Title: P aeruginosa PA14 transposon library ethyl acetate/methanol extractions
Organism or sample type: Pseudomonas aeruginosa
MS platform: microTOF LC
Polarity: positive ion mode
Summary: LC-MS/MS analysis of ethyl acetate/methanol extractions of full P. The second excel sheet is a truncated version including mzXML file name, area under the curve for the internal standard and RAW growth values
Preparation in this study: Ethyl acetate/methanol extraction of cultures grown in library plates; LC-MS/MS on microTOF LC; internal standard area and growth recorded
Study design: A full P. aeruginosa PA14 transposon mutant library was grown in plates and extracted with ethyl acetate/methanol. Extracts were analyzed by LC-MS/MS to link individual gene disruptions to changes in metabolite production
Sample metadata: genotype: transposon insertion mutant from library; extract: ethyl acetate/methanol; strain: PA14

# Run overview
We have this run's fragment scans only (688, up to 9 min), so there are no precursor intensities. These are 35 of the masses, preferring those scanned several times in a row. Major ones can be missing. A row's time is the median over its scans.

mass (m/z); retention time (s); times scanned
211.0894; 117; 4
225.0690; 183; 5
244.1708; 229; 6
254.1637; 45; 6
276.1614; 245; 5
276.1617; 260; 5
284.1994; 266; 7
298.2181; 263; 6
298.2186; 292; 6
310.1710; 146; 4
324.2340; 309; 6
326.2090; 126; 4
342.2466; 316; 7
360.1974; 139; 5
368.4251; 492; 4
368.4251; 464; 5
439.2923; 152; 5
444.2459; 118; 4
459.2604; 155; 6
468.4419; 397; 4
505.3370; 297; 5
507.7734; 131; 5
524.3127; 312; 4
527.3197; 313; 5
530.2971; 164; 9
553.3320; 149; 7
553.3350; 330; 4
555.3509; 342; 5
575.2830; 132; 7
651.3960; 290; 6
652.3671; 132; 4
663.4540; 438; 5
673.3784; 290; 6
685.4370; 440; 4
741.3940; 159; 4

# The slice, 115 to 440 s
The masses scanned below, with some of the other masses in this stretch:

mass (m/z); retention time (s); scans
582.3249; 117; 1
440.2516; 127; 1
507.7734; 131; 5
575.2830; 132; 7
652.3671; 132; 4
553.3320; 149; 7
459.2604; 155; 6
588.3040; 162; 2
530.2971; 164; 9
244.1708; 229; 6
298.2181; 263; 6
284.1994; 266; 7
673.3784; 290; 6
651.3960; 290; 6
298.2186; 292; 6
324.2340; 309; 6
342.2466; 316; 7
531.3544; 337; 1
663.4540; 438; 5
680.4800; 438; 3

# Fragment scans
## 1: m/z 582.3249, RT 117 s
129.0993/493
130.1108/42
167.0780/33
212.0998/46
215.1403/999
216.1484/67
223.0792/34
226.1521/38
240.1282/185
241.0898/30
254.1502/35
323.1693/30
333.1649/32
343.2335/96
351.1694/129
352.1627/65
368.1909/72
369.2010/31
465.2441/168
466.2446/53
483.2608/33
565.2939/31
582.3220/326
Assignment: Ion C26H44N7O8+, likely [M+H]+ of C26H43N7O8; structure open. Estimated probability 0.92. Likely class: Polypeptides.
Chance of each structure for C26H43N7O8 [M+H]+: CC(C)C(NC(=O)C1CCCN1C(=O)C(CCCCN)NC(=O)C(CCC(N)=O)NC(=O)C1CCC(=O)N1)C(=O)O (in silico) 17%; other 83%
Annotated peaks: 215.1403 C10H19N2O3+; 216.1484 C13H18N3+; 240.1282 C6H18N5O5+; 351.1694 C16H23N4O5+; 352.1627 C15H22N5O5+; 582.3220 C26H44N7O8+ precursor

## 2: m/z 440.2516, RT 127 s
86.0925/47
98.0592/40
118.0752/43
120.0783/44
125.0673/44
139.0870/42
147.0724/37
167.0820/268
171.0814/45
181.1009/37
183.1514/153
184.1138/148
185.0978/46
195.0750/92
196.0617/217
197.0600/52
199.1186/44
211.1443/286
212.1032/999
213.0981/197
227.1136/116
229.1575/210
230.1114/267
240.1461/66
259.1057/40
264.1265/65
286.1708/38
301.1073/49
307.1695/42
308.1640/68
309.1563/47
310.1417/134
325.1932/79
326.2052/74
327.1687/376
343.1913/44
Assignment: Ion C20H34N5O6+, likely [M+H]+ of C20H33N5O6; structure open. Estimated probability 0.94.
Chance of each structure for C20H33N5O6 [M+H]+: CC(C)CC(N)C(=O)N1CCCC1C(=O)NC(CC(N)=O)C(=O)N1CCCC1C(=O)O (in silico) 6%; CCC(C)C(N)C(=O)N1CCCC1C(=O)NC(CC(N)=O)C(=O)N1CCCC1C(=O)O (in silico) 4%; other 90%
Annotated peaks: 98.0592 C5H8NO+; 139.0870 C7H11N2O+; 167.0820 C8H11N2O2+; 171.0814 C12H11O+; 184.1138 C13H14N+; 185.0978 C13H13O+; 197.0600 C13H9O2+; 199.1186 C8H15N4O2+; 211.1443 C11H19N2O2+; 212.1032 C9H14N3O3+; 213.0981 C8H13N4O3+; 227.1136 C9H15N4O3+; 229.1575 C16H21O+; 259.1057 C9H15N4O5+

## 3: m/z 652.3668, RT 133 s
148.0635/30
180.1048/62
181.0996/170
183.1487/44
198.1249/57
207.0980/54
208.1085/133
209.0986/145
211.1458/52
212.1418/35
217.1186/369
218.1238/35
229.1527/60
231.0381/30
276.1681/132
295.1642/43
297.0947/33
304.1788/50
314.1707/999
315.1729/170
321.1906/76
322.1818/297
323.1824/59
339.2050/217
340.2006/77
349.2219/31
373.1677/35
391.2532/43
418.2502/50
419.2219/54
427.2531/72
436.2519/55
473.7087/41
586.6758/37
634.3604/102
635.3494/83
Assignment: Ion C30H50N7O9+, likely [M+H]+ of C30H49N7O9; structure open. Estimated probability 0.96. Likely class: Polypeptides.
Chance of each structure for C30H49N7O9 [M+H]+: CC(C)CC(NC(=O)C1CCCN1C(=O)C(N)CCC(N)=O)C(=O)N1CCCC1C(=O)N1CCCC1C(=O)NC(C(=O)O)C(C)O (in silico) 8%; CCC(C)C(NC(=O)C1CCCN1C(=O)C(N)CCC(N)=O)C(=O)N1CCCC1C(=O)N1CCCC1C(=O)NC(C(=O)O)C(C)O (in silico) 4%; other 88%
Annotated peaks: 181.0996 C14H13+; 183.1487 C10H19N2O+; 198.1249 C9H16N3O2+; 208.1085 C10H14N3O2+; 229.1527 C11H21N2O3+; 391.2532 C17H35N4O6+; 634.3604 C30H48N7O8+ (loss of H2O)

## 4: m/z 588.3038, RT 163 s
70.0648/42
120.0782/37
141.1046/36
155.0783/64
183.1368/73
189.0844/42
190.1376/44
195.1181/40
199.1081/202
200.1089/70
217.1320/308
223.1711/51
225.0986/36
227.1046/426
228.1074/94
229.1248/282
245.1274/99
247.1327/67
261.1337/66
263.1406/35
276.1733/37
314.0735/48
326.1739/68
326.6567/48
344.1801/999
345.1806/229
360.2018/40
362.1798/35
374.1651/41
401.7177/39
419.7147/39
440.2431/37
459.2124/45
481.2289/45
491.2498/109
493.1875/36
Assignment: Ion C29H42N5O8+, likely [M+H]+ of C29H41N5O8; structure open. Estimated probability 0.95. Likely class: Polypeptides.
Chance of each structure for C29H41N5O8 [M+H]+: CC(C)C(NC(=O)C(CCC(=O)O)NC(=O)C1CCCN1C(=O)C(Cc1ccccc1)NC(=O)C1CCCN1)C(=O)O (in silico) 18%; CC(C)C(NC(=O)C(CCC(=O)O)NC(=O)C1CCCN1C(=O)C1CCCN1C(=O)C(N)Cc1ccccc1)C(=O)O (in silico) 3%; other 79%
Annotated peaks: 70.0648 C4H8N+; 183.1368 C11H19O2+; 199.1081 C9H15N2O3+; 223.1711 C14H23O2+; 229.1248 C15H17O2+; 245.1274 C14H17N2O2+; 247.1327 C15H19O3+; 374.1651 C14H24N5O7+; 459.2124 C24H31N2O7+; 491.2498 C24H35N4O7+ (loss of C5H7NO)

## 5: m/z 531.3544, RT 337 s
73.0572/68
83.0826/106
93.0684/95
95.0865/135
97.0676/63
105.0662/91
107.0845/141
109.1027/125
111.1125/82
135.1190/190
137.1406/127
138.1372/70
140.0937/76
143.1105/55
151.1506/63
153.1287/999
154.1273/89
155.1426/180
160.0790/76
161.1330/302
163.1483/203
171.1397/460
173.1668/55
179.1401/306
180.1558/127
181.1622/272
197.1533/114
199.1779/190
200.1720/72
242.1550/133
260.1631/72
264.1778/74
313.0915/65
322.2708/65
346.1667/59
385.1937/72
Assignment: Ion formula C28H51O9+; adduct and structure open. Estimated probability 0.91. Likely class: Fatty Acyls.
Chance of each structure for C28H50O9 [M+H]+: CCCCC=CCCCC(CC(=O)OC(CCCCCCC)CC(=O)O)OC1OC(C)C(O)C(O)C1O 31%; CCCCCCC=CCC(CC(=O)OC(CCCCCCC)CC(=O)O)OC1OC(C)C(O)C(O)C1O 30%; other 39%
Annotated peaks: 93.0684 C7H9+; 95.0865 C7H11+; 107.0845 C8H11+; 109.1027 C8H13+; 153.1287 C10H17O+; 155.1426 C10H19O+; 161.1330 C12H17+; 163.1483 C12H19+; 171.1397 C10H19O2+; 197.1533 C12H21O2+

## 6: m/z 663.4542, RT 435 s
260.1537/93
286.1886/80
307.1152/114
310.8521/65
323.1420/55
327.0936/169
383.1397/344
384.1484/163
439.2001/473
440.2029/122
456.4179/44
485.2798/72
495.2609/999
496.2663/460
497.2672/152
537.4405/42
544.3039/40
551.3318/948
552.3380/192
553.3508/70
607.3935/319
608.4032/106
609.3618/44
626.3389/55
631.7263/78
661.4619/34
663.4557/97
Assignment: Likely Tris(2,4-di-tert-butylphenyl)phosphate, CC(C)(C)c1ccc(OP(=O)(Oc2ccc(C(C)(C)C)cc2C(C)(C)C)Oc2ccc(C(C)(C)C)cc2C(C)(C)C)c(C(C)(C)C)c1 (C42H63O4P, [M+H]+). Estimated probability 0.81. Likely class: Organic phosphoric acids and derivatives.
Chance of each structure for C42H63O4P [M+H]+: Tris(2,4-di-tert-butylphenyl)phosphate, CC(C)(C)c1ccc(OP(=O)(Oc2ccc(C(C)(C)C)cc2C(C)(C)C)Oc2ccc(C(C)(C)C)cc2C(C)(C)C)c(C(C)(C)C)c1 81%; other 19%
Annotated peaks: 307.1152 C23H15O+; 383.1397 C22H24O4P+; 439.2001 C26H32O4P+; 485.2798 C29H42O4P+; 495.2609 C30H40O4P+; 551.3318 C34H48O4P+; 607.3935 C38H56O4P+ (loss of C4H8); 663.4557 C42H64O4P+ precursor

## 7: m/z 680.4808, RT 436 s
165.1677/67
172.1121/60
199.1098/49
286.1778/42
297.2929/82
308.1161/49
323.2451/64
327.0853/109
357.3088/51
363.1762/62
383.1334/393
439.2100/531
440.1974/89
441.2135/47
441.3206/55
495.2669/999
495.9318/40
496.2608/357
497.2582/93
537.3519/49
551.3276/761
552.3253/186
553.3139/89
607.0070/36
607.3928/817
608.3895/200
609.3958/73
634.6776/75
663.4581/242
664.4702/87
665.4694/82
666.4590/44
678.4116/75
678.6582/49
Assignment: Elutes with scan 6, and the two masses fit one molecule, C42H63O4P, as [M+H]+ there and [M+NH4]+ here. The ion is then C42H67NO4P+.
Annotated peaks: 172.1121 C12H14N+; 363.1762 C27H23O+; 440.1974 C25H31NO4P+; 495.2669 C30H40O4P+; 496.2608 C29H39NO4P+; 537.3519 C34H50O3P+; 551.3276 C34H48O4P+; 552.3253 C33H47NO4P+; 607.3928 C38H56O4P+ (loss of C4H11N); 608.3895 C37H55NO4P+ (loss of C5H12); 663.4581 C42H64O4P+ (loss of NH3); 666.4590 C41H65NO4P+ (loss of CH2)

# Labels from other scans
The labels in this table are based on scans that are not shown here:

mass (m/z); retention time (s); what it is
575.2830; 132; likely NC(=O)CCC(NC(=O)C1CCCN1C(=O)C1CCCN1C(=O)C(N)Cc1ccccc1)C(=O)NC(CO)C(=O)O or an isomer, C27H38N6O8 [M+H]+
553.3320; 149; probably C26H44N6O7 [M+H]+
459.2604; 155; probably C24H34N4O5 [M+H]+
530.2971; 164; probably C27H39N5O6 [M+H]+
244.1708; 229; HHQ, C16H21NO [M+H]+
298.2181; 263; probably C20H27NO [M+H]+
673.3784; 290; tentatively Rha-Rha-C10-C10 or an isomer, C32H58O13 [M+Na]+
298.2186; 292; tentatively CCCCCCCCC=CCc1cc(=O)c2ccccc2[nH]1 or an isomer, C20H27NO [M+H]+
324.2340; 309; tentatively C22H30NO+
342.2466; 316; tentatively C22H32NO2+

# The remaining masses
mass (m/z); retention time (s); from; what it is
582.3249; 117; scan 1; probably C26H43N7O8 [M+H]+
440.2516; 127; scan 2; probably C20H33N5O6 [M+H]+
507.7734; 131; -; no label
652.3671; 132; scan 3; probably C30H49N7O9 [M+H]+
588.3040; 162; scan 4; probably C29H41N5O8 [M+H]+
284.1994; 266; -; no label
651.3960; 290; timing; probably [M+H]+ of the molecule that gives 673.3784 (tentatively Rha-Rha-C10-C10 or an isomer)
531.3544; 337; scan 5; C28H51O9+
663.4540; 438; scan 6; likely Tris(2,4-di-tert-butylphenyl)phosphate, C42H63O4P [M+H]+, usually a lab contaminant
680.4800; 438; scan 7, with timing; probably [M+NH4]+ of the molecule that gives 663.4540 (likely Tris(2,4-di-tert-butylphenyl)phosphate), usually a lab contaminant

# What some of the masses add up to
- At 290 s, 2 masses probably come from one molecule, tentatively Rha-Rha-C10-C10 or an isomer (C32H58O13): 673.3784 [M+Na]+ and 651.3960 [M+H]+.
- At 438 s, 2 masses probably come from one molecule, likely Tris(2,4-di-tert-butylphenyl)phosphate (C42H63O4P), usually a lab contaminant: 663.4540 [M+H]+ and 680.4800 [M+NH4]+.